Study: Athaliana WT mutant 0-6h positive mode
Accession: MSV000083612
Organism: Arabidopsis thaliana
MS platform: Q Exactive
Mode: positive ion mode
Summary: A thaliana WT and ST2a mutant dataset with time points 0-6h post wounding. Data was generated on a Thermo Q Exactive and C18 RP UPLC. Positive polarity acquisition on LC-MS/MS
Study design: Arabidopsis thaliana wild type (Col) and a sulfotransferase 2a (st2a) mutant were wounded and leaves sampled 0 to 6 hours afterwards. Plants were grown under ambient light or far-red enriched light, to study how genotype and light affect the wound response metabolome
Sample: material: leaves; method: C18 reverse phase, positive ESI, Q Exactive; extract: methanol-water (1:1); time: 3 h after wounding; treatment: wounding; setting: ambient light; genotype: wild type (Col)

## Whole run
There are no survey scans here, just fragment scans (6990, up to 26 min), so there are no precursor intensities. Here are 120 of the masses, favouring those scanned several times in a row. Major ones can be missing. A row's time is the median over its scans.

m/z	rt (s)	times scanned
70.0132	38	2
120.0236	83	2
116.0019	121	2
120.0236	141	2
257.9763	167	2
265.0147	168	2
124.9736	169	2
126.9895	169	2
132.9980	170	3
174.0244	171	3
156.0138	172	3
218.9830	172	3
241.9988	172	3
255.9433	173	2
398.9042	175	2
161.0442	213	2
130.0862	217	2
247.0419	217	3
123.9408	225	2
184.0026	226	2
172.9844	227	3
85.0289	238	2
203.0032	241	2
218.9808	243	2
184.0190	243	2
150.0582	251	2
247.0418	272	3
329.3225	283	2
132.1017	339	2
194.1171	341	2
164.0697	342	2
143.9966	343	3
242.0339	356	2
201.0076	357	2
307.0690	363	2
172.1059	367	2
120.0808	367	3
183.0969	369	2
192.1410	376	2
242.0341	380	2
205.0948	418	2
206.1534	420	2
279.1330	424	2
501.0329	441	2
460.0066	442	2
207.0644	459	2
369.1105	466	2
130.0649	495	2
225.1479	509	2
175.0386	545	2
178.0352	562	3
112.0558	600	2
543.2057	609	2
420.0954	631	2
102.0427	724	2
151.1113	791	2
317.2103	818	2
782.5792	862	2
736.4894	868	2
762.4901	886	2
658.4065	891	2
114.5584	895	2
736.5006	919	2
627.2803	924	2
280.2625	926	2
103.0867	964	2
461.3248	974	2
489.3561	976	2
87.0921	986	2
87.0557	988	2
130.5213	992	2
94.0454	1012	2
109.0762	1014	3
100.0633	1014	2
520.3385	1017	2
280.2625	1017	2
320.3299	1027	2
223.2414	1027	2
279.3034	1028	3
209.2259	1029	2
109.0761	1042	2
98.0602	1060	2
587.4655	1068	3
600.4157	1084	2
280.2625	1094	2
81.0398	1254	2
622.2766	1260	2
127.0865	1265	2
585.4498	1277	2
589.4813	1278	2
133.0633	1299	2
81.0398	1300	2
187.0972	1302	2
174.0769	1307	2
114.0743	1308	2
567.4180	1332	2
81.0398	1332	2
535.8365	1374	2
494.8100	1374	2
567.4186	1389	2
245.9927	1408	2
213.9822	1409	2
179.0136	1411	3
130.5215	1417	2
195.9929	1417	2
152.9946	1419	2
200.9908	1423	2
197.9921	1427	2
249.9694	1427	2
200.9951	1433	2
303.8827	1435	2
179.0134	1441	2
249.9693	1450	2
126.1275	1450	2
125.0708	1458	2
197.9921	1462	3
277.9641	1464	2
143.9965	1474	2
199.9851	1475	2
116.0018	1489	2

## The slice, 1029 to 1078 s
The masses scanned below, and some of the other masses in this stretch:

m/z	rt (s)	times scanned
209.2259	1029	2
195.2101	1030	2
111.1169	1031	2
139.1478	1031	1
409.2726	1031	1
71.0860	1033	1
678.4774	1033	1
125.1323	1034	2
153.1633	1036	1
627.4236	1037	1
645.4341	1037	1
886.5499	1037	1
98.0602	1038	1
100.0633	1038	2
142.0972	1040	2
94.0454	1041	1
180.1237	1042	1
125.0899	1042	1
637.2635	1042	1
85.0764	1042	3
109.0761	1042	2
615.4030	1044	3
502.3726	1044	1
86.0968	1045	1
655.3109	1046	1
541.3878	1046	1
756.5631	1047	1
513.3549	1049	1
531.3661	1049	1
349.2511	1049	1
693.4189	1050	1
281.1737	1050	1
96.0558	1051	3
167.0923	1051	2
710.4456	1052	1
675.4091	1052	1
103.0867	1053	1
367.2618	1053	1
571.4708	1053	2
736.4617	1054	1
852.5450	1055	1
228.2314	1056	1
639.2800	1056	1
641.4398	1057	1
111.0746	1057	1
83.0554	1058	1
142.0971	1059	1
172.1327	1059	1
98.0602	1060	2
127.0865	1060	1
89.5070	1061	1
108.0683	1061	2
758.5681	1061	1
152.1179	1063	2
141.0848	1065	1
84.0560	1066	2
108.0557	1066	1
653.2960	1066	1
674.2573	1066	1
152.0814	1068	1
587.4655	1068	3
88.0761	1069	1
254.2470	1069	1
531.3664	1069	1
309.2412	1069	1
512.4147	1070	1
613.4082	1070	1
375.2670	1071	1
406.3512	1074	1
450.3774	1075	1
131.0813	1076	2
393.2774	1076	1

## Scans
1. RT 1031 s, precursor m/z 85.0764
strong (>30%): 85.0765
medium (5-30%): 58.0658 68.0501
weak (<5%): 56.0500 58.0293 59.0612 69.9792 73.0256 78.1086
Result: Precursor loses NH3 to 68.0501, HCN to 58.0658. Fragments with one fitting formula: 68.0501 C4H6N+, 58.0658 C3H8N+, 56.0500 C3H6N+. No confident formula. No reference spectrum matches.

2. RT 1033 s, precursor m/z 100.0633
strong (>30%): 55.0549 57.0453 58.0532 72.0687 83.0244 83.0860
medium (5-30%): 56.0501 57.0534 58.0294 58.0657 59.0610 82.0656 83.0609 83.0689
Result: Precursor loses CO to 72.0687, C2H2O to 58.0532. Fragments with one fitting formula: 83.0609 C4H7N2+, 59.0610 C2H7N2+, 58.0657 C3H8N+, 58.0294 C2H4NO+, 57.0453 C2H5N2+, 56.0501 C3H6N+, 55.0549 C4H7+. No confident formula. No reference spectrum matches.

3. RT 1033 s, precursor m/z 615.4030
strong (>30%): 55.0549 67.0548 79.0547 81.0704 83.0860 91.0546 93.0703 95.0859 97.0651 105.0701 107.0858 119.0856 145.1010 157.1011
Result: Ion formula probably C40H55O5+. Confidence 0.63.
Peak formulas, by exact mass: 157.1011: C12H13+; 145.1010: C11H13+; 119.0856: C9H11+; 107.0858: C8H11+; 105.0701: C8H9+; 97.0651: C6H9O+; 95.0859: C7H11+; 93.0703: C7H9+; 91.0546: C7H7+; 83.0860: C6H11+; 81.0704: C6H9+; 79.0547: C6H7+; 67.0548: C5H7+; 55.0549: C4H7+

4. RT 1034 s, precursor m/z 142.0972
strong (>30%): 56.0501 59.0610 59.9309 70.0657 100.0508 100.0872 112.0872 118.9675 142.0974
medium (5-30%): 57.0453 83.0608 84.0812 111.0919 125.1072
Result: The ion is C6H12N3O+. Confidence 0.93.
Peak formulas, by exact mass: 142.0974: precursor; 112.0872: C5H10N3+ (loss of CH2O); 100.0872: C4H10N3+ (loss of C2H2O); 100.0508: C3H6N3O+ (loss of C3H6); 84.0812: C5H10N+ (loss of CH2N2O); 83.0608: C4H7N2+ (loss of C2H5NO); 70.0657: C4H8N+ (loss of C2H4N2O); 59.0610: C2H7N2+ (loss of C4H5NO); 57.0453: C2H5N2+ (loss of C4H7NO); 56.0501: C3H6N+ (loss of C3H6N2O)

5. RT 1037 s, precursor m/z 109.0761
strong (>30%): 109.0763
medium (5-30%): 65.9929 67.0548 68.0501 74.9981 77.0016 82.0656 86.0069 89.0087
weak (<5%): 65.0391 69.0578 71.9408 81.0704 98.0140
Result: The ion is C6H9N2+. A better scan would help confirm this.

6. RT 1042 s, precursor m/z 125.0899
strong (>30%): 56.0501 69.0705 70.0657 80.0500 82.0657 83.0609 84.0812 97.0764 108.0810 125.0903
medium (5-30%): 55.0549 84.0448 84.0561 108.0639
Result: Precursor loses NH3 to 108.0639. No confident formula. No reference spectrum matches.

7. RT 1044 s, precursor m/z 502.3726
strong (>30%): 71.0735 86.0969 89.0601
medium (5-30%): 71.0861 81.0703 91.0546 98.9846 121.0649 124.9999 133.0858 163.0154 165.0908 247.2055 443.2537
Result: The ion is C27H52NO7+. Confidence 0.92.
Peak formulas, by exact mass: 247.2055: C17H27O+; 165.0908: C10H13O2+; 121.0649: C8H9O+; 91.0546: C7H7+; 81.0703: C6H9+; 71.0861: C5H11+

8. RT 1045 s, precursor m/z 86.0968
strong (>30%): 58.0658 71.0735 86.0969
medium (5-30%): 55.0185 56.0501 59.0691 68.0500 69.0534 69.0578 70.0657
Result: Ion C5H12N+, likely [M+H]+ of C5H11N; structure open. Confidence 0.89.
Peak formulas, by exact mass: 86.0969: precursor; 70.0657: C4H8N+ (loss of CH4); 58.0658: C3H8N+ (loss of C2H4); 56.0501: C3H6N+ (loss of C2H6)

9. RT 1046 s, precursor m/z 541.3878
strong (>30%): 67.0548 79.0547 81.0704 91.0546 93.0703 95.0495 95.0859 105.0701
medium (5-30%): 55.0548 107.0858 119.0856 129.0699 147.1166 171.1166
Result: The ion is C34H53O5+. Confidence 0.98.
Peak formulas, by exact mass: 171.1166: C13H15+; 147.1166: C11H15+; 129.0699: C10H9+; 119.0856: C9H11+; 107.0858: C8H11+; 105.0701: C8H9+; 95.0859: C7H11+; 95.0495: C6H7O+; 93.0703: C7H9+; 91.0546: C7H7+; 81.0704: C6H9+; 79.0547: C6H7+; 67.0548: C5H7+; 55.0548: C4H7+

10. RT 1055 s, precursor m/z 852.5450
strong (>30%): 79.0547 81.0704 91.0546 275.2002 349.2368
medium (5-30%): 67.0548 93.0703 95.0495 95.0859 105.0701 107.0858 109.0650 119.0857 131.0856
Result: Fragments with one fitting formula: 131.0856 C10H11+, 119.0857 C9H11+, 109.0650 C7H9O+, 107.0858 C8H11+, 105.0701 C8H9+, 95.0859 C7H11+, 95.0495 C6H7O+, 93.0703 C7H9+, 91.0546 C7H7+, 81.0704 C6H9+, 79.0547 C6H7+, 67.0548 C5H7+. No confident formula. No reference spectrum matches.

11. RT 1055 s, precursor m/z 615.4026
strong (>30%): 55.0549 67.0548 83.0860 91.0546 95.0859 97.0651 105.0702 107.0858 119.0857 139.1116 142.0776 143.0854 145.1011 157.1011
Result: Ion formula probably C40H55O5+. Confidence 0.63.
Peak formulas, by exact mass: 157.1011: C12H13+; 145.1011: C11H13+; 143.0854: C11H11+; 142.0776: C11H10+•; 139.1116: C9H15O+; 119.0857: C9H11+; 107.0858: C8H11+; 105.0702: C8H9+; 97.0651: C6H9O+; 95.0859: C7H11+; 91.0546: C7H7+; 83.0860: C6H11+; 67.0548: C5H7+; 55.0549: C4H7+

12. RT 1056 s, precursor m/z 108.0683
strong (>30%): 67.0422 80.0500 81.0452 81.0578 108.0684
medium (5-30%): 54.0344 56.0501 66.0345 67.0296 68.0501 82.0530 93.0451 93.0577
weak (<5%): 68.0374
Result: Precursor loses HCN to 81.0578. Fragments with one fitting formula: 93.0451 C5H5N2+, 81.0452 C4H5N2+, 80.0500 C5H6N+, 68.0501 C4H6N+, 67.0296 C3H3N2+, 66.0345 C4H4N+, 56.0501 C3H6N+, 54.0344 C3H4N+. No confident formula. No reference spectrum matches.

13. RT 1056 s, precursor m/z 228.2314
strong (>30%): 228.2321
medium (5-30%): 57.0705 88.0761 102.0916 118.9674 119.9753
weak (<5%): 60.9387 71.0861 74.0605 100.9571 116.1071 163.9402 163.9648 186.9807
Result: Likely Tetradecanamide, CCCCCCCCCCCCCC(N)=O or a close isomer (C14H29NO, [M+H]+).

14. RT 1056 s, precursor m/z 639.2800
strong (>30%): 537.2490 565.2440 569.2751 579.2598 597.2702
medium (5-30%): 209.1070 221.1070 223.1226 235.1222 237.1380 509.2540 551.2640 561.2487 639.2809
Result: Ion C36H39N4O7+, likely [M+H]+ of C36H38N4O7; structure open. Confidence 0.76.
Peak formulas, by exact mass: 639.2809: precursor; 597.2702: C34H37N4O6+ (loss of C2H2O); 579.2598: C34H35N4O5+ (loss of C2H4O2); 569.2751: C33H37N4O5+ (loss of C3H2O2); 565.2440: C33H33N4O5+ (loss of C3H6O2); 561.2487: C31H35N3O7+•; 221.1070: C15H13N2+; 209.1070: C14H13N2+

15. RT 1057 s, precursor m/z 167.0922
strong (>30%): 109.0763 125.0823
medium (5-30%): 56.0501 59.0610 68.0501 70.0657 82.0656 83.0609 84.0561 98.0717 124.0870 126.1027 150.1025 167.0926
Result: Ion C7H11N4O+, likely [M+H]+ of C7H10N4O; structure open. Confidence 0.87. Class: Organonitrogen compounds.
Peak formulas, by exact mass: 167.0926: precursor; 125.0823: C5H9N4+ (loss of C2H2O); 124.0870: C6H10N3+ (loss of HNCO); 109.0763: C6H9N2+ (loss of CH2N2O); 98.0717: C4H8N3+ (loss of C3H3NO); 84.0561: C3H6N3+ (loss of C4H5NO); 83.0609: C4H7N2+ (loss of C3H4N2O); 82.0656: C5H8N+ (loss of C2H3N3O); 70.0657: C4H8N+ (loss of C3H3N3O); 68.0501: C4H6N+ (loss of C3H5N3O); 59.0610: C2H7N2+; 56.0501: C3H6N+
Candidates for C7H10N4O [M+H]+, with the chance of each: CC(=O)Nc1nc(C)nc(C)n1 (in silico), p=0.09; CC(=O)Nc1nnc(C)c(C)n1 (in silico), p=0.05; N-(4-amino-2-methylpyrimidin-5-yl)acetamide, CC(=O)Nc1cnc(C)nc1N, p=0.04; other, p=0.82

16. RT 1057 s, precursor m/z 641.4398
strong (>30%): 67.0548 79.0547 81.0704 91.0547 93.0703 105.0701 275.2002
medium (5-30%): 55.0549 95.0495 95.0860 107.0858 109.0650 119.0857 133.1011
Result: Ion C39H61O7+, likely [M+H]+ of C39H60O7; structure open. Confidence 0.72.
Peak formulas, by exact mass: 275.2002: C18H27O2+; 133.1011: C10H13+; 119.0857: C9H11+; 109.0650: C7H9O+; 107.0858: C8H11+; 105.0701: C8H9+; 95.0860: C7H11+; 95.0495: C6H7O+; 93.0703: C7H9+; 91.0547: C7H7+; 81.0704: C6H9+; 79.0547: C6H7+; 67.0548: C5H7+; 55.0549: C4H7+
Candidates for C39H60O7 [M+H]+, with the chance of each: CCC=CCC1C(=O)C=CC1CCCCCCCC(=O)OCC(CO)OC(=O)CCCCCCCC1C=CC(=O)C1CC=CCC (in silico), p=0.13; CCC=CCC1C(=O)C=CC1CCCCCCCC(=O)OCC(O)COC(=O)CCCCCCCC1C=CC(=O)C1CC=CCC (in silico), p=0.04; other, p=0.83

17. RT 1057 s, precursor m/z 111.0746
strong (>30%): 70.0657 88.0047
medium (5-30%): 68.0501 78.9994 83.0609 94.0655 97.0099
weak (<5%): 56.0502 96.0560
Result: Ion formula probably C5H8N3+. The selected precursor is its M+1 isotope peak. Confidence 0.82.

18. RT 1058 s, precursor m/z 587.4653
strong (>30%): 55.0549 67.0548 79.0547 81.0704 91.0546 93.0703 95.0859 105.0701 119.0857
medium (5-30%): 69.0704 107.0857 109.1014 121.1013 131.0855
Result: Ion formula probably C37H63O5+.
Peak formulas, by exact mass: 131.0855: C10H11+; 121.1013: C9H13+; 119.0857: C9H11+; 109.1014: C8H13+; 107.0857: C8H11+; 105.0701: C8H9+; 95.0859: C7H11+; 93.0703: C7H9+; 91.0546: C7H7+; 81.0704: C6H9+; 79.0547: C6H7+; 69.0704: C5H9+; 67.0548: C5H7+; 55.0549: C4H7+

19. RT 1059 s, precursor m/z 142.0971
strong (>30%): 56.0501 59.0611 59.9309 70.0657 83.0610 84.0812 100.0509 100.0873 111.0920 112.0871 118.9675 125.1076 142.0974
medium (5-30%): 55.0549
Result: The ion is C6H12N3O+. Confidence 0.93.
Peak formulas, by exact mass: 142.0974: precursor; 112.0871: C5H10N3+ (loss of CH2O); 100.0873: C4H10N3+ (loss of C2H2O); 100.0509: C3H6N3O+ (loss of C3H6); 84.0812: C5H10N+ (loss of CH2N2O); 83.0610: C4H7N2+ (loss of C2H5NO); 70.0657: C4H8N+ (loss of C2H4N2O); 59.0611: C2H7N2+ (loss of C4H5NO); 56.0501: C3H6N+ (loss of C3H6N2O); 55.0549: C4H7+ (loss of C2H5N3O)

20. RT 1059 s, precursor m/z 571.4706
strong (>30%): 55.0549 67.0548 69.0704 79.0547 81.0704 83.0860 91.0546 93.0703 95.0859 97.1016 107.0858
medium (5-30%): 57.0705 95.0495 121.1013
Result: Ion formula probably C37H63O4+. Confidence 0.73.
Peak formulas, by exact mass: 121.1013: C9H13+; 107.0858: C8H11+; 97.1016: C7H13+; 95.0859: C7H11+; 95.0495: C6H7O+; 93.0703: C7H9+; 91.0546: C7H7+; 83.0860: C6H11+; 81.0704: C6H9+; 79.0547: C6H7+; 69.0704: C5H9+; 67.0548: C5H7+; 57.0705: C4H9+; 55.0549: C4H7+

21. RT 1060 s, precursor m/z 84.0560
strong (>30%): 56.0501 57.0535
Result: Ion C3H6N3+, likely [M+H]+ of C3H5N3; structure open.

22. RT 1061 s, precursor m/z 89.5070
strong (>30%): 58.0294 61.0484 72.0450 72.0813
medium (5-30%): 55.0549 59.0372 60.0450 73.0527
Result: No confident formula. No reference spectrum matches.

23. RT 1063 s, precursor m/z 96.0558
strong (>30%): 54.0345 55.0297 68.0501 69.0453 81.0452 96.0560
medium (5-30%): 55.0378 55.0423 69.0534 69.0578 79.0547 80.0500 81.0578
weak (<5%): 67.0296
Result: Ion formula probably C4H6N3+. Confidence 0.70.
Peak formulas, by exact mass: 96.0560: precursor; 69.0453: C3H5N2+ (loss of HCN); 67.0296: C3H3N2+ (loss of CH3N); 55.0297: C2H3N2+ (loss of C2H3N); 54.0345: C3H4N+ (loss of CH2N2)
Candidates for C4H5N3 [M+H]+, with the chance of each: 2-aminopyrimidine, Nc1ncccn1, p=0.14; other, p=0.86

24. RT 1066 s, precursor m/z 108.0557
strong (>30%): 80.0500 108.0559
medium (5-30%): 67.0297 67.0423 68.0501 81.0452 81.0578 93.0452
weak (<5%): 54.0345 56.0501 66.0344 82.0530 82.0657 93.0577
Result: Ion C5H6N3+, likely [M+H]+ of C5H5N3; structure open.

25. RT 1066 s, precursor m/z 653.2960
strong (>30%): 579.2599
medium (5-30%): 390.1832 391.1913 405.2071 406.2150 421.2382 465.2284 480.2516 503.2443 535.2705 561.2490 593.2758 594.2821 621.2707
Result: Ion C37H41N4O7+, likely [M+H]+ of C37H40N4O7; structure open. Confidence 0.76.
Peak formulas, by exact mass: 621.2707: C36H37N4O6+ (loss of CH4O); 593.2758: C35H37N4O5+ (loss of C2H4O2); 579.2599: C34H35N4O5+ (loss of C3H6O2); 480.2516: C27H34N3O5+; 390.1832: C23H24N3O3+
Candidates for C37H40N4O7 [M+H]+, with the chance of each: C=Cc1c2[nH]c(c1C)C=C1N=C(C(=C(O)C(=O)OC)C3=NC(=CC4=NC(=C2)C(C)=C4CC)C(C)=C3C(=O)OC)C(CCC(=O)OC)C1C, p=0.07; C=Cc1c(C)c2cc3nc(c4c5nc(cc6[nH]c(cc1[nH]2)c(C)c6CC)C(C)=C5C(=O)OC4(OC)C(=O)OC)C(CCC(=O)OC)C3C, p=0.04; other, p=0.89

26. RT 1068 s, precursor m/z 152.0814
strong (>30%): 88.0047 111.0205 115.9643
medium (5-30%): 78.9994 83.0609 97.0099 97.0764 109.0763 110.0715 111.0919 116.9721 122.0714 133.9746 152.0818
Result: The ion is C7H10N3O+. This ion alone may not settle the call. Much of the strong signal is not assigned to this ion.

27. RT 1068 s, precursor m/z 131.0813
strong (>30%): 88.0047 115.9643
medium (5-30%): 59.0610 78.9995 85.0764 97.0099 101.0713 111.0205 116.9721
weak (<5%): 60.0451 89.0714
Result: Ion formula probably C5H11N2O2+. This ion alone may not settle the call. Much of the strong signal is not assigned to this ion.

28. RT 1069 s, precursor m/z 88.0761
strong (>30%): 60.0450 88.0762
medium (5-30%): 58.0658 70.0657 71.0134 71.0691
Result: Precursor loses H2O to 70.0657, C2H4 to 60.0450, CH2O to 58.0658. Fragments with one fitting formula: 70.0657 C4H8N+, 60.0450 C2H6NO+, 58.0658 C3H8N+. No confident formula. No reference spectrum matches.

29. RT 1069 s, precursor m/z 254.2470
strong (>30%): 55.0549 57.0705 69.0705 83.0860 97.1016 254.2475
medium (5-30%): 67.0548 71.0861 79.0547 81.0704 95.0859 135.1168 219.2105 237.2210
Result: Tentatively the lipid FA 16:1 amide (C16H31NO, [M+H]+). Confidence 0.66.
Peak formulas, by exact mass: 254.2475: precursor; 237.2210: C16H29O+ (loss of NH3); 219.2105: C16H27+ (loss of H2O + NH3); 135.1168: C10H15+; 97.1016: C7H13+; 95.0859: C7H11+; 83.0860: C6H11+; 81.0704: C6H9+; 79.0547: C6H7+; 71.0861: C5H11+; 69.0705: C5H9+; 67.0548: C5H7+; 57.0705: C4H9+; 55.0549: C4H7+

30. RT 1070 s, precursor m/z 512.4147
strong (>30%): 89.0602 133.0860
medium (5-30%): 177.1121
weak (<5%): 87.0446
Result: Ion C26H58NO8+, likely [M+NH4]+ of C26H54O8; structure open. Confidence 0.93. Class: Organooxygen compounds.
Peak formulas, by exact mass: 177.1121: C8H17O4+; 133.0860: C6H13O3+; 89.0602: C4H9O2+; 87.0446: C4H7O2+
Candidates for C26H54O8 [M+NH4]+, with the chance of each: Dodecylheptaglycol, CCCCCCCCCCCCOCCOCCOCCOCCOCCOCCOCCO, p=0.17; CCCCCCCCCCC(C)OCCOCCOCCOCCOCCOCCOCCO (in silico), p=0.04; other, p=0.79

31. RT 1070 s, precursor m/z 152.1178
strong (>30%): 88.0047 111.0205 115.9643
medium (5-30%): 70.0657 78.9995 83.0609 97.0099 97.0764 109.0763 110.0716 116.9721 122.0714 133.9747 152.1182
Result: Ion formula probably C8H14N3+. Much of the strong signal is not assigned to this ion.

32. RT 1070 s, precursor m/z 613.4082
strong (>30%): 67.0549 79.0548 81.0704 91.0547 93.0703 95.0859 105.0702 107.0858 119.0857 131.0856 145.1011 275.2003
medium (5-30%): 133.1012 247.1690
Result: Tentative formulas, best first: C37H57O7+, score 0.83. The first would be C37H56O7 as [M+H]+. If C37H57O7+: fragment formulas: 275.2003 C18H27O2+, 247.1690 C16H23O2+, 145.1011 C11H13+, 133.1012 C10H13+, 131.0856 C10H11+, 119.0857 C9H11+, 107.0858 C8H11+, 105.0702 C8H9+, 95.0859 C7H11+, 93.0703 C7H9+, 91.0547 C7H7+, 81.0704 C6H9+, 79.0548 C6H7+, 67.0549 C5H7+. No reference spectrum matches.

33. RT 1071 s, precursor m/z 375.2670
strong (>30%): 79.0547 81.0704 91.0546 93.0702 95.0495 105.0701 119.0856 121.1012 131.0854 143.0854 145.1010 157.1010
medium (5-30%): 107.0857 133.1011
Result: Ion formula probably C27H35O+. Confidence 0.74.
Peak formulas, by exact mass: 157.1010: C12H13+; 145.1010: C11H13+; 143.0854: C11H11+; 133.1011: C10H13+; 131.0854: C10H11+; 121.1012: C9H13+; 119.0856: C9H11+; 107.0857: C8H11+; 105.0701: C8H9+; 95.0495: C6H7O+; 93.0702: C7H9+; 91.0546: C7H7+; 81.0704: C6H9+; 79.0547: C6H7+
Candidates, with the chance of each: 3-hydroxy-10'-apo-alpha-carotenal, CC(C=CC=O)=CC=CC=C(C)C=CC=C(C)C=CC1C(C)=CC(O)CC1(C)C as [M+H-H2O]+, p=0.13; CC(C=CC=O)=CC=CC=C(C)C=CC=C(C)C=CC1C(C)=CC=CC1(C)C as [M+H]+ (in silico), p=0.09; other, p=0.78

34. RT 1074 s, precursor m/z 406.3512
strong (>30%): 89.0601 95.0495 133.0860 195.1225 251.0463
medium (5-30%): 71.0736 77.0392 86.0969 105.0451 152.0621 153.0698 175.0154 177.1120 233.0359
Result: Ion formula probably C22H48NO5+. This spectrum alone may not be enough to confirm it. Confidence 0.73.
Peak formulas, by exact mass: 195.1225: C8H19O5+; 95.0495: C6H7O+; 77.0392: C6H5+
Candidates for C22H44O5 [M+NH4]+, with the chance of each: 2-[2-(2-hydroxyethoxy)ethoxy]ethyl hexadecanoate, CCCCCCCCCCCCCCCC(=O)OCCOCCOCCO, p=0.34; other, p=0.66

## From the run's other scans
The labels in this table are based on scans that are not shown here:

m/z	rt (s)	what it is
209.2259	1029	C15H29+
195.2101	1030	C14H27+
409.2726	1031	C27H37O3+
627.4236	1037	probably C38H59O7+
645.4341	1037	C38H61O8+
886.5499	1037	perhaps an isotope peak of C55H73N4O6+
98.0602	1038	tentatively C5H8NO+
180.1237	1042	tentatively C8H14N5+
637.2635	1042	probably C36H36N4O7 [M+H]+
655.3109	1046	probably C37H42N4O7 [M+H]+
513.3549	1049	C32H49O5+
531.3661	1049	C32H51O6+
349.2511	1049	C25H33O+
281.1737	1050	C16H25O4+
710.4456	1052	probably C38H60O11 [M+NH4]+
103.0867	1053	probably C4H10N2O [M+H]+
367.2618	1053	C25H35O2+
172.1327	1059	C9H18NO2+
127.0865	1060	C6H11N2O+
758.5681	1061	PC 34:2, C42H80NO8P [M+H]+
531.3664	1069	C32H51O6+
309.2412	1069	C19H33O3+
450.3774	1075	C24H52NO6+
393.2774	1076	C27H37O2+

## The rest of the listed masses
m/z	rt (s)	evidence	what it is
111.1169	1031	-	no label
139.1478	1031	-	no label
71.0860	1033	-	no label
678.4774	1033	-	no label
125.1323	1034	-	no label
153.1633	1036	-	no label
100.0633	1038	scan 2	no label
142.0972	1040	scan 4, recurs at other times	C6H12N3O+ (perhaps background, or a peak's tail)
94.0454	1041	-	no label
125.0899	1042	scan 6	no label
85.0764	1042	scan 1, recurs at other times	no label (perhaps background, or a peak's tail)
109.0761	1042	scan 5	probably C6H9N2+
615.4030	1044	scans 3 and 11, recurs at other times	tentatively C40H55O5+ (perhaps background, or a peak's tail)
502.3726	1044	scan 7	C27H52NO7+
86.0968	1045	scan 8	probably C5H11N [M+H]+
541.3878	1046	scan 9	C34H53O5+
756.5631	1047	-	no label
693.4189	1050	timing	probably [M+H]+ of the molecule that gives 710.4456 (C38H60O11)
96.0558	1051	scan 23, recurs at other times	tentatively C4H6N3+ (perhaps background, or a peak's tail)
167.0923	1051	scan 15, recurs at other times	probably C7H10N4O [M+H]+ (perhaps background, or a peak's tail)
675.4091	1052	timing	probably [M+H-H2O]+ of the molecule that gives 710.4456 (C38H60O11)
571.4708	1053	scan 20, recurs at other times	tentatively C37H63O4+ (perhaps background, or a peak's tail)
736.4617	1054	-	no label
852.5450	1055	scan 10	no label
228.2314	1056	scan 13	likely Tetradecanamide or an isomer, C14H29NO [M+H]+, usually a lab contaminant
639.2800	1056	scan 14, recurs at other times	probably C36H38N4O7 [M+H]+ (perhaps background, or a peak's tail)
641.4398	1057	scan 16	probably C39H60O7 [M+H]+
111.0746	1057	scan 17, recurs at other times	perhaps an isotope peak of C5H8N3+ (perhaps background, or a peak's tail)
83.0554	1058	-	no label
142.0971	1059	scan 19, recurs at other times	C6H12N3O+ (perhaps background, or a peak's tail)
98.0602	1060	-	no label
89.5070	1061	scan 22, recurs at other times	no label (perhaps background, or a peak's tail)
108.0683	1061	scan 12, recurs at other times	no label (perhaps background, or a peak's tail)
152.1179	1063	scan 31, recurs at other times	tentatively C8H14N3+ (the spectrum may be mixed) (perhaps background, or a peak's tail)
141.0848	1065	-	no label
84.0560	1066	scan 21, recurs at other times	probably C3H5N3 [M+H]+ (perhaps background, or a peak's tail)
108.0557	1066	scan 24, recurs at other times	probably C5H5N3 [M+H]+ (perhaps background, or a peak's tail)
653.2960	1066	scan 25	probably C37H40N4O7 [M+H]+
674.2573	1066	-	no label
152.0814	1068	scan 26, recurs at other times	probably C7H10N3O+ (the spectrum may be mixed) (perhaps background, or a peak's tail)
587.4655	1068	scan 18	tentatively C37H63O5+
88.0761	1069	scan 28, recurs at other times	no label (perhaps background, or a peak's tail)
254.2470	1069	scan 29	tentatively FA 16:1 amide, C16H31NO [M+H]+, usually a lab contaminant
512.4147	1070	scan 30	probably C26H54O8 [M+NH4]+
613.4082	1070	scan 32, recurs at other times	no label (perhaps background, or a peak's tail)
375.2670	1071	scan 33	tentatively C27H35O+
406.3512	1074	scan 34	tentatively C22H48NO5+
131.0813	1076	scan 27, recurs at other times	tentatively C5H11N2O2+ (the spectrum may be mixed) (perhaps background, or a peak's tail)

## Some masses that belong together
- At 1052 s, 3 masses probably come from one molecule, C38H60O11: 710.4456 [M+NH4]+, 693.4189 [M+H]+ and 675.4091 [M+H-H2O]+.